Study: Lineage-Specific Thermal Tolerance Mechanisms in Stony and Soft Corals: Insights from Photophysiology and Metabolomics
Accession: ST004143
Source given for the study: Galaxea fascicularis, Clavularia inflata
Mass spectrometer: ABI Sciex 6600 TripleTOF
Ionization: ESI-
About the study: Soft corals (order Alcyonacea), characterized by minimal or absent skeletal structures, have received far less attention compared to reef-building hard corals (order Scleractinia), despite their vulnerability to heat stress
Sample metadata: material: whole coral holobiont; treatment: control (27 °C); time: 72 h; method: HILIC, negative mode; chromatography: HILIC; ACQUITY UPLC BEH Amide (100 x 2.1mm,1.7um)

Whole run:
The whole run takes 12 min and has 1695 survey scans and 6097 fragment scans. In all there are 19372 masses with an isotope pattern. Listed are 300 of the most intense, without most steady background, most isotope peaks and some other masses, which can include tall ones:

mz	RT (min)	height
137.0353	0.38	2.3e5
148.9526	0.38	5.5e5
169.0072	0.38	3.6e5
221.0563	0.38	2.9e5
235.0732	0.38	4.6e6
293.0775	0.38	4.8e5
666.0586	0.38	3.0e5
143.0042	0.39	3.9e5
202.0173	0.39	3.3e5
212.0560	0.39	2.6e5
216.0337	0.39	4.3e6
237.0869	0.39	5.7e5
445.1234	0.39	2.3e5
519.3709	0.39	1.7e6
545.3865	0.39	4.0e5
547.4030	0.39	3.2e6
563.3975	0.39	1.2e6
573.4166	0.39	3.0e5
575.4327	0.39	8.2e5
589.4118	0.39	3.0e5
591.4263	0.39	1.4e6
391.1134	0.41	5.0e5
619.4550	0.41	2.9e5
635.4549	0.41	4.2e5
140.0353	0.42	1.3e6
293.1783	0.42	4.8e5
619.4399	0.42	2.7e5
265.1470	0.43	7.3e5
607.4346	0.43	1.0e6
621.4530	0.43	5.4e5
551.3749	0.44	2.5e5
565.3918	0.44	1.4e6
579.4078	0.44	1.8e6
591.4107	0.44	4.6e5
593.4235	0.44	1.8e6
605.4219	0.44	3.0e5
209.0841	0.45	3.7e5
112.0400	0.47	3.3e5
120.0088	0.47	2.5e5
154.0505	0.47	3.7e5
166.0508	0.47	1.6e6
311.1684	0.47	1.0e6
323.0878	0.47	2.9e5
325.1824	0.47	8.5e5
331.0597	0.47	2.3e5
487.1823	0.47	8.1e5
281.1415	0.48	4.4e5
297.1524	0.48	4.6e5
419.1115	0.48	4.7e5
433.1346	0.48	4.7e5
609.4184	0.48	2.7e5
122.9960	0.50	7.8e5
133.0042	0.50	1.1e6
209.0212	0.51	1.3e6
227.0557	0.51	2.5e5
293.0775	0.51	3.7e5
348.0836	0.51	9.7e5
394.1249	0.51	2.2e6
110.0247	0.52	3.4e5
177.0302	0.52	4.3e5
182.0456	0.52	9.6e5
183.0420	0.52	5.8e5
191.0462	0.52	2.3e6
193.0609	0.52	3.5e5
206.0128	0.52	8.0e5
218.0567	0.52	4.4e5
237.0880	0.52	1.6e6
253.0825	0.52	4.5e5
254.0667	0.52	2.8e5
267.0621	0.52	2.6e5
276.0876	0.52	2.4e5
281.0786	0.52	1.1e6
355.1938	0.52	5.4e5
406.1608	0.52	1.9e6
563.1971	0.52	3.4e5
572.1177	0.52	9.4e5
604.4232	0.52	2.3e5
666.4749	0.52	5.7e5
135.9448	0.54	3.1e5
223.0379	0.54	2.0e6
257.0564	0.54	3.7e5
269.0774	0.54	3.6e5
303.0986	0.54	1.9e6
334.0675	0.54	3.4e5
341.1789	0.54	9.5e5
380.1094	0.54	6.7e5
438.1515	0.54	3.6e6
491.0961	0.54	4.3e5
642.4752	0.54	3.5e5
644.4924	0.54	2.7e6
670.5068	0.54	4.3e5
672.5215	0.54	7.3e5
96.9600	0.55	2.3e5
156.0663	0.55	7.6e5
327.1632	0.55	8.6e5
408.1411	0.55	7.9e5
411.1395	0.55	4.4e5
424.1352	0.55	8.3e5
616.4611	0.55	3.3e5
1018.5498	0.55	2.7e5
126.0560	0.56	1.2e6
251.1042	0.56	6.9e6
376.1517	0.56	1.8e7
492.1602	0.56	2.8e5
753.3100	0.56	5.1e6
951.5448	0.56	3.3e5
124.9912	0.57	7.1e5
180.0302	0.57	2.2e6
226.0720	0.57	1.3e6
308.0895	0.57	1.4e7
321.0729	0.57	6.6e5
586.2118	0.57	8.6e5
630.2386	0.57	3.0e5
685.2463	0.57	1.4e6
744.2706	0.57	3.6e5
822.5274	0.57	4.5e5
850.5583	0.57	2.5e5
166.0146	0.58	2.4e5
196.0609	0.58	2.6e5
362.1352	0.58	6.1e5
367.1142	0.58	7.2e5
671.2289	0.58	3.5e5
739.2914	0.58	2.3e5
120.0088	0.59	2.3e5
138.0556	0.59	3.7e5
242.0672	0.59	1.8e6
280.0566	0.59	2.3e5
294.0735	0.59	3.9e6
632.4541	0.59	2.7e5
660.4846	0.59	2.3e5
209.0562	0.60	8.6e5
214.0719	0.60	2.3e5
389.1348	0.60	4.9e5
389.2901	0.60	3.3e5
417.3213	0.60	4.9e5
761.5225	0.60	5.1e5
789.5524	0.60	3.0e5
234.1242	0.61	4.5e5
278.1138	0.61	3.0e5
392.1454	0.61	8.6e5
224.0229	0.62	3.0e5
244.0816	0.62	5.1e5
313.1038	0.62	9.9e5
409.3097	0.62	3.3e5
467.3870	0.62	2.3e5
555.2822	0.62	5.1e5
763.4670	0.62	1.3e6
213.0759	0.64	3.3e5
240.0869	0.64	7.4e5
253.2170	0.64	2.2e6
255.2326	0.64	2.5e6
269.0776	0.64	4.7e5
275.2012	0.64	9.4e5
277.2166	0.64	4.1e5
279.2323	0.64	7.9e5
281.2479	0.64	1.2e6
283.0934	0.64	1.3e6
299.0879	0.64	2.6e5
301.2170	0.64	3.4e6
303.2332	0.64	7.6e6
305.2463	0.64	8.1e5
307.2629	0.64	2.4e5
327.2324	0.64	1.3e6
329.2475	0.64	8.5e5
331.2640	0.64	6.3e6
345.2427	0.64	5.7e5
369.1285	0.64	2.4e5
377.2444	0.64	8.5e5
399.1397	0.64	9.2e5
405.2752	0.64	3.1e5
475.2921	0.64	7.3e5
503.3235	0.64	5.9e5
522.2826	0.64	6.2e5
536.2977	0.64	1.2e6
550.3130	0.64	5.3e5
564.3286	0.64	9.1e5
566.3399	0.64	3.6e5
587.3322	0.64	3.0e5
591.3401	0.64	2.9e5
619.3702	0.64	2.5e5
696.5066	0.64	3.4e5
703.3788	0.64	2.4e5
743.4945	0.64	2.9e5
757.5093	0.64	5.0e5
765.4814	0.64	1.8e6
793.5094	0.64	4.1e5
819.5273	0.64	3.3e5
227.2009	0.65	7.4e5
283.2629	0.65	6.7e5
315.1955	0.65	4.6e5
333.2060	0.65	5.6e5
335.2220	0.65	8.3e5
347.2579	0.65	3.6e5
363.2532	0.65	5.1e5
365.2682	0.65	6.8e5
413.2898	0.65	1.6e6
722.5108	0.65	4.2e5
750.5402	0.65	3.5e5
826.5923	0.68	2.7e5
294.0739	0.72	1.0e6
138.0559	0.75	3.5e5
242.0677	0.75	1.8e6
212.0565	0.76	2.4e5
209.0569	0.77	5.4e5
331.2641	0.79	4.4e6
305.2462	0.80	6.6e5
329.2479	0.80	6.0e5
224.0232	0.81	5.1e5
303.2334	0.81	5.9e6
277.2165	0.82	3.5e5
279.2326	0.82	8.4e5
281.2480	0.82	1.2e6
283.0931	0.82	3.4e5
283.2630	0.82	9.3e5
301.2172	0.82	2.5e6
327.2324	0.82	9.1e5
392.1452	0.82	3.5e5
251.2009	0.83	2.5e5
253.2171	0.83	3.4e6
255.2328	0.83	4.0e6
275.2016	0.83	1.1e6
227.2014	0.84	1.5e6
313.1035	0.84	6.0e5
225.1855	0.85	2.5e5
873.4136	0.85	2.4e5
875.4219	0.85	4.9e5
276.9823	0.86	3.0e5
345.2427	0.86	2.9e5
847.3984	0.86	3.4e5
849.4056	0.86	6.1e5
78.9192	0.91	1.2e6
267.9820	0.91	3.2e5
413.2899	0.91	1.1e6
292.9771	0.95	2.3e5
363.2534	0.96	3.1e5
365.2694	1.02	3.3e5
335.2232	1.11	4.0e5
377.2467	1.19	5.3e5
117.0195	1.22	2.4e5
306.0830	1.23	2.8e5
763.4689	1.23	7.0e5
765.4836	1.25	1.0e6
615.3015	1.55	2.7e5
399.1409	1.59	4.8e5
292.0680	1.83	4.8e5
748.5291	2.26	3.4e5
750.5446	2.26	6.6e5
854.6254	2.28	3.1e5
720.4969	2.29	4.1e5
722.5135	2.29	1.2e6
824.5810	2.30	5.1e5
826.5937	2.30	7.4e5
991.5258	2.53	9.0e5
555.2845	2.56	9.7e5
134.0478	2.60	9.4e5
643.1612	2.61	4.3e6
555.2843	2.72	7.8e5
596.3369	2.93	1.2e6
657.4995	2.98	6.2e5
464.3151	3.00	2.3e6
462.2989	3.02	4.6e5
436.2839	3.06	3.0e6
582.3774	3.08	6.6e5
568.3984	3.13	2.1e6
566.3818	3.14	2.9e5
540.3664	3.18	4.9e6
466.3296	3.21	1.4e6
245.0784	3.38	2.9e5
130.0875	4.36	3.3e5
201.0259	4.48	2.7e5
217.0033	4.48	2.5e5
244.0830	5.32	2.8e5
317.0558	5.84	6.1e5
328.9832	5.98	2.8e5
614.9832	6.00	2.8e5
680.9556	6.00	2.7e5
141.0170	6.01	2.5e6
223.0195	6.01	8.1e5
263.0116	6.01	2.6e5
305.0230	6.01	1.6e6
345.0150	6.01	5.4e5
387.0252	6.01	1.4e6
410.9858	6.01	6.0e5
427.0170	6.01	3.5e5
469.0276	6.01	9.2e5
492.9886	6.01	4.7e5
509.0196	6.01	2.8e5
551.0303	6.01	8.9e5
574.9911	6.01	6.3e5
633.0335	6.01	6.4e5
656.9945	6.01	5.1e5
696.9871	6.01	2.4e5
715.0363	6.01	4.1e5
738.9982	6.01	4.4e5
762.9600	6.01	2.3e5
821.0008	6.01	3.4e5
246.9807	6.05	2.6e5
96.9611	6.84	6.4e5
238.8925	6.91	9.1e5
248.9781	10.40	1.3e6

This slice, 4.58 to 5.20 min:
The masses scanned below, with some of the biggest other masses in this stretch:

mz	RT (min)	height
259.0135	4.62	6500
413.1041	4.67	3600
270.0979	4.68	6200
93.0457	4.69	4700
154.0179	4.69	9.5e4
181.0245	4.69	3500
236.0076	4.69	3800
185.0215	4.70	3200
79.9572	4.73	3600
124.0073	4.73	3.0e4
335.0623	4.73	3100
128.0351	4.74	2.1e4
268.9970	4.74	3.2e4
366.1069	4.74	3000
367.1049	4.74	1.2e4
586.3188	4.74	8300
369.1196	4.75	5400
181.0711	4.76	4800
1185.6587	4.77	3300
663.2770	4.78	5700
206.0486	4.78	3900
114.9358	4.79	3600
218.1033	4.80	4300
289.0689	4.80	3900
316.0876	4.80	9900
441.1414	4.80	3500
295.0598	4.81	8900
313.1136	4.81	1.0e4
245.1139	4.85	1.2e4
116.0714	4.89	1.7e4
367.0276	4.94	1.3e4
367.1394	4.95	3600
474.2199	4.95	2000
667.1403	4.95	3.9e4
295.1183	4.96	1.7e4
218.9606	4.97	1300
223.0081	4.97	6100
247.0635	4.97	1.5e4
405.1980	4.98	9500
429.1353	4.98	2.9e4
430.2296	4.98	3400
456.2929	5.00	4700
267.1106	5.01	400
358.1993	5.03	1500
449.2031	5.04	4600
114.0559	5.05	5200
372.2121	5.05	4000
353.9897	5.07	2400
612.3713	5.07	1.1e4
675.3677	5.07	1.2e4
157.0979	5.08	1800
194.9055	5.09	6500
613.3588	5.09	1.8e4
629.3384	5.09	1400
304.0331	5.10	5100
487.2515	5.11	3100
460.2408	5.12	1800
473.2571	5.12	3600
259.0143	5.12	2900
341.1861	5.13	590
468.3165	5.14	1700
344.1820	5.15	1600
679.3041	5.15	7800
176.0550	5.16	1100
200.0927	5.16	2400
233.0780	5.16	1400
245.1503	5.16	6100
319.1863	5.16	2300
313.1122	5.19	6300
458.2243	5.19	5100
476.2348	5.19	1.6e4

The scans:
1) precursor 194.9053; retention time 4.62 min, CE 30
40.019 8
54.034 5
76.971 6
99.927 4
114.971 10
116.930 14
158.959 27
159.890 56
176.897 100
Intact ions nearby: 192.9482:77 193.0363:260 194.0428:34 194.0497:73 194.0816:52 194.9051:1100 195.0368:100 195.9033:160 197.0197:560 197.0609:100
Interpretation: Likely inorganic or metal-containing ion.

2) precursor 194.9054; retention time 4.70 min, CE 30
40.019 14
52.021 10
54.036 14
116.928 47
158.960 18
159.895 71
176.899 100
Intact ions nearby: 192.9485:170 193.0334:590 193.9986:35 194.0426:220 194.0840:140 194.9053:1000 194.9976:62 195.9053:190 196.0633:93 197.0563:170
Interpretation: Likely inorganic or metal-containing ion.

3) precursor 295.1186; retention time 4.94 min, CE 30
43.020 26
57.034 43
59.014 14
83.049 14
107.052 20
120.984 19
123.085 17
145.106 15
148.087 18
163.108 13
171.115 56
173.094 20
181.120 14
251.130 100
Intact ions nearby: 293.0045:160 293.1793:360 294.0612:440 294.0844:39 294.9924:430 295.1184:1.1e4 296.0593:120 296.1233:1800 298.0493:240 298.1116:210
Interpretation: Tentative composition C15H19O6-. This scan alone may not settle the call.
Assigned peaks: 251.130 = C14H19O4-; 83.049 = C5H7O-; 59.014 = C2H3O2-; 57.034 = C3H5O-; 43.020 = C2H3O-

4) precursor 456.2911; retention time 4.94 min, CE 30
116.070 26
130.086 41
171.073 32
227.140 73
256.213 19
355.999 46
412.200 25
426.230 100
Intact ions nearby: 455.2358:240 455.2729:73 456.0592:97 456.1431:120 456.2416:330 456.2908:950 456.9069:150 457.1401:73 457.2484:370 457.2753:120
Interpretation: Tentative composition C20H38N7O5-. This scan alone may not settle the call.
Assigned peaks: 256.213 = C12H26N5O-; 227.140 = C11H19N2O3-

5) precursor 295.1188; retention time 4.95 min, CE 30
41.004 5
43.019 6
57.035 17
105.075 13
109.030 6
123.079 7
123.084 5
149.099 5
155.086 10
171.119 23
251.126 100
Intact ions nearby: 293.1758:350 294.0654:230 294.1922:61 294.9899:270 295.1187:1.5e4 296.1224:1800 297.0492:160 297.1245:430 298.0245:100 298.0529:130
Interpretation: Tentative composition C15H19O6-. This scan alone may not settle the call.

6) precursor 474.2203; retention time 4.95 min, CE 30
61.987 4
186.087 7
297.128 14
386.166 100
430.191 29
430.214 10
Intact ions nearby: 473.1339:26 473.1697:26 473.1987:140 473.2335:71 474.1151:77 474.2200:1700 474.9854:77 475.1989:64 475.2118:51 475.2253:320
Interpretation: Tentative composition C19H32N5O9-.
Assigned peaks: 430.191 = C17H28N5O8-; 386.166 = C15H24N5O7-; 297.128 = C10H21N2O8-; 186.087 = C7H12N3O3-

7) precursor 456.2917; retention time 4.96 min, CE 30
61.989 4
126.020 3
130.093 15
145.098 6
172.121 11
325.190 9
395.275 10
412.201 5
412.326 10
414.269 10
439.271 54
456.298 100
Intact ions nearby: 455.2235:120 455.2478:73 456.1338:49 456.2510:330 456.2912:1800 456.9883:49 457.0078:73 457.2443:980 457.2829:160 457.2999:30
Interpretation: Tentative composition C20H38N7O5-. This scan alone may not settle the call.
Assigned peaks: 456.298 = C20H38N7O5- precursor; 439.271 = C20H35N6O5-; 414.269 = C19H36N5O5-; 395.275 = C19H35N6O3-; 172.121 = C6H14N5O-; 145.098 = C6H13N2O2-; 126.020 = C5H4NO3-

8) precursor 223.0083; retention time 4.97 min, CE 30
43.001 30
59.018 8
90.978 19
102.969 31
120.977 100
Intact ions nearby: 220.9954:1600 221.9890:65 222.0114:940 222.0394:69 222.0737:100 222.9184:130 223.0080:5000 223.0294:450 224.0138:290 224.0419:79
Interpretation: Ranked ion formulas (unconfirmed): C7H11O4S2- 0.18.

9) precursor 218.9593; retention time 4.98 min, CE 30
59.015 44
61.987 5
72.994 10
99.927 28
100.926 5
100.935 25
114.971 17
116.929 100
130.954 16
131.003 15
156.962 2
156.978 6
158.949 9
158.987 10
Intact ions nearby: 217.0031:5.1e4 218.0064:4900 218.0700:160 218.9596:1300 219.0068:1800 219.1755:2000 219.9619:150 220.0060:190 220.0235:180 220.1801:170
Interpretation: Likely inorganic or metal-containing ion. This scan alone may not settle the call. The spectrum may be mixed.

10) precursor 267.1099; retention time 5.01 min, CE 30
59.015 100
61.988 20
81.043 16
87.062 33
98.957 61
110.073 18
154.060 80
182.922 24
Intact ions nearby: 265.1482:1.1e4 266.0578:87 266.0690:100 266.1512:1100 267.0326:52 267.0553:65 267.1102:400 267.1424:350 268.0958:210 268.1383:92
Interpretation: Tentative composition C11H15N4O4-. Much of the strong signal is not assigned to this ion. The spectrum may be mixed.

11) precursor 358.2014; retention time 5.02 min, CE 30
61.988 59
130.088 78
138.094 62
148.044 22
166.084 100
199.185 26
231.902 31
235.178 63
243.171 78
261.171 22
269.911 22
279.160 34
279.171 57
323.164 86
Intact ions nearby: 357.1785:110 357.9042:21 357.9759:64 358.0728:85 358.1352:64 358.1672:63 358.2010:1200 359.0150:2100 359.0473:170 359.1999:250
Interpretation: Ion formula C16H28N3O6-; adduct and structure open. This scan alone may not settle the call.
Assigned peaks: 323.164 = C16H23N2O5-; 279.171 = C15H23N2O3-; 261.171 = C13H25O5-; 243.171 = C12H23N2O3-; 166.084 = C4H12N3O4-; 138.094 = C8H12NO-; 130.088 = C6H12NO2-

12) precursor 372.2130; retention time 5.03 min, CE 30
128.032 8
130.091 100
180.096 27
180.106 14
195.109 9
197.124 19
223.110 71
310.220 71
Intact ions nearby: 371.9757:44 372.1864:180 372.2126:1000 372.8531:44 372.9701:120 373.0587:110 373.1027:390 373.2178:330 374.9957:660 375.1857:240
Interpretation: Tentative composition C17H30N3O6-. Much of the strong signal is not assigned to this ion.

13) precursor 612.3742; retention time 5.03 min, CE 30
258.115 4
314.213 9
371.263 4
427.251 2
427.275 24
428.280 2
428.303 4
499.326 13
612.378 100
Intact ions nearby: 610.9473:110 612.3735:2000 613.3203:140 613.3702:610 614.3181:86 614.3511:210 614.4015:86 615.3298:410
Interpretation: Ranked ion formulas (unconfirmed): C32H54NO10- 0.28.

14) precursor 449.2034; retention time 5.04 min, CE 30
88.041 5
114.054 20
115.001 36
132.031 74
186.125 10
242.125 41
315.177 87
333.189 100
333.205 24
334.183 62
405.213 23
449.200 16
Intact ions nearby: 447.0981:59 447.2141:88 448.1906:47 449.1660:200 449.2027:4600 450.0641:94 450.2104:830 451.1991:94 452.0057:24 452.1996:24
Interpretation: Precursor loses CO2 to 405.213. By mass alone: 88.041 C3H6NO2-. Ranked ion formulas (unconfirmed): C21H29N4O7- 0.20.

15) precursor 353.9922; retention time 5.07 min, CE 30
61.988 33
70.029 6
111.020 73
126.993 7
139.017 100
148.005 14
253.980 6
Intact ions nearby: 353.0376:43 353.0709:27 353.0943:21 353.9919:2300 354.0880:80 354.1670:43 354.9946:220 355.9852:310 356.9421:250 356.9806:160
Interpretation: By mass alone: 70.029 C3H4NO-. Ranked ion formulas (unconfirmed): C13H10NO7P2- 0.24.

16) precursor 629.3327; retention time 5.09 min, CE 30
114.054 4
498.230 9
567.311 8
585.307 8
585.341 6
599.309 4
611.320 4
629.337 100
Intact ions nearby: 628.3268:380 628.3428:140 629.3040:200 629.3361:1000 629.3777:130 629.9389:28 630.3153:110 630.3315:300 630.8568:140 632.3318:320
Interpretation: Ion C35H49O10-, likely [M-H]- of C35H50O10; structure open. This scan alone may not settle the call.
Assigned peaks: 629.337 = C35H49O10- precursor; 611.320 = C35H47O9-; 585.341 = C34H49O8-; 585.307 = C33H45O9-

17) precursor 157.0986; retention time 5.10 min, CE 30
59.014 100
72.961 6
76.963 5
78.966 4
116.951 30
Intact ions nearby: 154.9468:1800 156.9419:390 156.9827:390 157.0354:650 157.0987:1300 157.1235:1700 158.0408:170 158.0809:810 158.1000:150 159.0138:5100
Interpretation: By mass alone: 59.014 C2H3O2-. Ranked ion formulas (unconfirmed): C7H13N2O2- 0.27. The spectrum may be mixed.

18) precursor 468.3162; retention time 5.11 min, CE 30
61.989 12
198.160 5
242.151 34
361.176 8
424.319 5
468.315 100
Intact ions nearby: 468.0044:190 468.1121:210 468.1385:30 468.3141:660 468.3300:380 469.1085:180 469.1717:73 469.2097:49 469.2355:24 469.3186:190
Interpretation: No annotation. The spectrum may be mixed.

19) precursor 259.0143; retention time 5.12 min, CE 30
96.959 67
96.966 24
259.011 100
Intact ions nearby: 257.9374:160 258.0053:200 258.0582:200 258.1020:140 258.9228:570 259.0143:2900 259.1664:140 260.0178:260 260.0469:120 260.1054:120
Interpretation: Tentative composition C8H8N2O6P-. Another ion of the same compound would help confirm this.

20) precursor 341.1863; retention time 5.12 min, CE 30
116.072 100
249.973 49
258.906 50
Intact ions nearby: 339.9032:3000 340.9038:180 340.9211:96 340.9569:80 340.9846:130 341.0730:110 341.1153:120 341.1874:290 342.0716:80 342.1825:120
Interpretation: Tentative composition C20H25N2O3-. The spectrum may be mixed.
Assigned peaks: 116.072 = C5H10NO2-

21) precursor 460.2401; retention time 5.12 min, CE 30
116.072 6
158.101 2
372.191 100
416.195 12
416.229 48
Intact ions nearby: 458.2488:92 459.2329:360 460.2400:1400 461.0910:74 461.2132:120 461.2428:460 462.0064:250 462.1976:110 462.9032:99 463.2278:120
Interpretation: By mass alone: 116.072 C5H10NO2-.

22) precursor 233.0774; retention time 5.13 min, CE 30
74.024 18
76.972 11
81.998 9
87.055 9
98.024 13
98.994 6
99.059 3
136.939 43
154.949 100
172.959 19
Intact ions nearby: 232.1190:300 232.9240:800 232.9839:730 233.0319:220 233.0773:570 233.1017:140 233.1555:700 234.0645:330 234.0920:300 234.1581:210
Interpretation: By mass alone: 87.055 C3H7N2O-, 74.024 C2H4NO2-. Often a marker: 74.024 (glycinate); isomers are possible. The spectrum may be mixed.

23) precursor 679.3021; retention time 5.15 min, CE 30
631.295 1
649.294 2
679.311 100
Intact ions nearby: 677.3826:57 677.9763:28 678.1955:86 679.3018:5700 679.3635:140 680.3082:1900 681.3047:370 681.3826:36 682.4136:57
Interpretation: Ion C40H43N2O8-, likely [M-H]- of C40H44N2O8; structure open. This scan alone may not settle the call.
Structure candidates for C40H44N2O8 [M-H]-, most likely first: O=C1CCC2(O)C3Cc4cc(-c5cc6c7c(c5O)OC5C(=O)CCC8(O)C(C6)N(CC6CC6)CCC758)c(O)c5c4C2(CCN3CC2CC2)C1O5 36%; something else 64%
Assigned peaks: 649.294 = C39H41N2O7-

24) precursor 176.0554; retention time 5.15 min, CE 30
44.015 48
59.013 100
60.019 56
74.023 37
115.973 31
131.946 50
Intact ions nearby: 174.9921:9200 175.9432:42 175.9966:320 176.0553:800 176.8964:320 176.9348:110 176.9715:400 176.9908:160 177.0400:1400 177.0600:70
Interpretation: Tentative composition C6H10NO5-.
Structure candidates for C6H11NO5 [M-H]-, most likely first: 3,4-dihydroxy-5-(hydroxymethyl)oxolane-2-carboxamide, NC(=O)C1OC(CO)C(O)C1O 17%; something else 83%
Assigned peaks: 74.023 = C2H4NO2-; 59.013 = C2H3O2-; 44.015 = CH2NO-

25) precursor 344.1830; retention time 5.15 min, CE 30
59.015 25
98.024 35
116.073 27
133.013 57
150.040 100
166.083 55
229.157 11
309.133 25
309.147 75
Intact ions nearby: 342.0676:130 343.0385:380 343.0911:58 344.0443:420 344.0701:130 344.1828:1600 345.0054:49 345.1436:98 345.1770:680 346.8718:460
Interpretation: Ion C15H26N3O6-, likely [M-H]- of C15H27N3O6; structure open. This scan alone may not settle the call.
Structure candidates for C15H27N3O6 [M-H]-, most likely first: Asp-Val-Leu, CC(C)CC(NC(=O)C(NC(=O)C(N)CC(=O)O)C(C)C)C(=O)O 9%; Asp-Val-Ile, CCC(C)C(NC(=O)C(NC(=O)C(N)CC(=O)O)C(C)C)C(=O)O 6%; something else 85%
Assigned peaks: 309.147 = C15H21N2O5-; 229.157 = C11H21N2O3-; 166.083 = C4H12N3O4-; 150.040 = C4H8NO5-; 116.073 = C5H10NO2-; 98.024 = C4H4NO2-; 59.015 = C2H3O2-

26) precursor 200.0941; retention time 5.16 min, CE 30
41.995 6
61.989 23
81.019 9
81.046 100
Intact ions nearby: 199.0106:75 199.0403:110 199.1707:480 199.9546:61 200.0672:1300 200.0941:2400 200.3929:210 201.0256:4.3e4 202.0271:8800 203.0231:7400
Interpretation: Tentative composition C9H14NO4-. This scan alone may not settle the call. Much of the strong signal is not assigned to this ion.

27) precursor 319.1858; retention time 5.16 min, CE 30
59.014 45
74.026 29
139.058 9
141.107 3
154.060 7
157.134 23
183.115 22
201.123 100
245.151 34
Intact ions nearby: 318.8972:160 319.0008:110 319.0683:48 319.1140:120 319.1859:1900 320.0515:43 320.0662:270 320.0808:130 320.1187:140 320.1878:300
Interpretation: Precursor loses C6H10O5 to 157.134. Ranked ion formulas (unconfirmed): C14H27N2O6- 0.71. If right, neutral C14H28N2O6, [M-H]-. Under C14H27N2O6-: peaks explained: 245.151 C11H21N2O4-, 201.123 C9H17N2O3-, 183.115 C9H15N2O2-, 157.134 C8H17N2O-, 74.026 C2H4NO2-, 59.014 C2H3O2-.

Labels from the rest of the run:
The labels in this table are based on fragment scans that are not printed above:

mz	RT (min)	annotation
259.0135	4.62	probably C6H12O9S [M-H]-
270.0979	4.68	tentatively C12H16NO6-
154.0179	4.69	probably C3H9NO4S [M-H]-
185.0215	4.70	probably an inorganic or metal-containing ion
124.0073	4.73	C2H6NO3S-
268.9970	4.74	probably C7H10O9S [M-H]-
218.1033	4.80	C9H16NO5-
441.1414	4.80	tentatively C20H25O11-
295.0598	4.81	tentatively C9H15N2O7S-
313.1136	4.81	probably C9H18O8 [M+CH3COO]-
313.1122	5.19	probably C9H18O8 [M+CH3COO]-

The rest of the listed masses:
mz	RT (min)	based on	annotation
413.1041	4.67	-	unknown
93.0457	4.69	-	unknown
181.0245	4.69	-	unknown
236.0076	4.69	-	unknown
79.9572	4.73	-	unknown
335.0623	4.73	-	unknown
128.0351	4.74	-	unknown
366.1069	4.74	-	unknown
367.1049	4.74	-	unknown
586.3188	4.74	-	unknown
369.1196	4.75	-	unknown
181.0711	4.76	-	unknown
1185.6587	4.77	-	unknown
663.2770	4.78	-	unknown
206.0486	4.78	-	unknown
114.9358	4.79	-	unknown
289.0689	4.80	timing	probably [M+Cl]- of the molecule that gives 313.1136 (C9H18O8)
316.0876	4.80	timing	probably [M+NO3]- of the molecule that gives 313.1136 (C9H18O8)
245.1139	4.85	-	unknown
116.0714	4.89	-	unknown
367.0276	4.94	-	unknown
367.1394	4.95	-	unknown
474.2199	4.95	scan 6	tentatively C19H32N5O9-
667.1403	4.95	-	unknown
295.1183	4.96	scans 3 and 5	tentatively C15H19O6-
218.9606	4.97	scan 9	probably an inorganic or metal-containing ion
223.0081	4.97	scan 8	unknown
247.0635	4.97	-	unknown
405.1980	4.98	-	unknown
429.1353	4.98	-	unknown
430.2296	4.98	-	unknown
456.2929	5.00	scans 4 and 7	tentatively C20H38N7O5-
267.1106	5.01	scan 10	tentatively C11H15N4O4- (the spectrum may be mixed)
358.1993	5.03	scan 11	probably C16H28N3O6-
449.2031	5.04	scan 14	unknown
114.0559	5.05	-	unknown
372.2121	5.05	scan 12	tentatively C17H30N3O6- (the spectrum may be mixed)
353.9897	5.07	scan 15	unknown
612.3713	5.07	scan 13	unknown
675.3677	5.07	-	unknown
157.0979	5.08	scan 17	unknown
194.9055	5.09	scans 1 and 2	probably an inorganic or metal-containing ion
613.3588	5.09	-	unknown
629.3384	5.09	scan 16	probably C35H50O10 [M-H]-
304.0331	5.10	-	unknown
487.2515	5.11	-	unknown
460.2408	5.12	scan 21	unknown
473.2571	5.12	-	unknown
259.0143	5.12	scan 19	tentatively C8H8N2O6P-
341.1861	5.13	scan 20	tentatively C20H25N2O3- (the spectrum may be mixed)
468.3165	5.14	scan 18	unknown
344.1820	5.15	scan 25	probably C15H27N3O6 [M-H]-
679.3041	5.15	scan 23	probably C40H44N2O8 [M-H]-
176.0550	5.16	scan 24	tentatively C6H10NO5-
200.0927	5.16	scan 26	tentatively C9H14NO4- (the spectrum may be mixed)
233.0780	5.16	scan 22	unknown
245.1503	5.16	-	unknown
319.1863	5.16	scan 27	unknown
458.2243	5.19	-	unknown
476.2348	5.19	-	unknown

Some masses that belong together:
- At 4.81 min, 3 masses probably come from one molecule, C9H18O8: 313.1136 [M+CH3COO]-, 289.0689 [M+Cl]- and 316.0876 [M+NO3]-.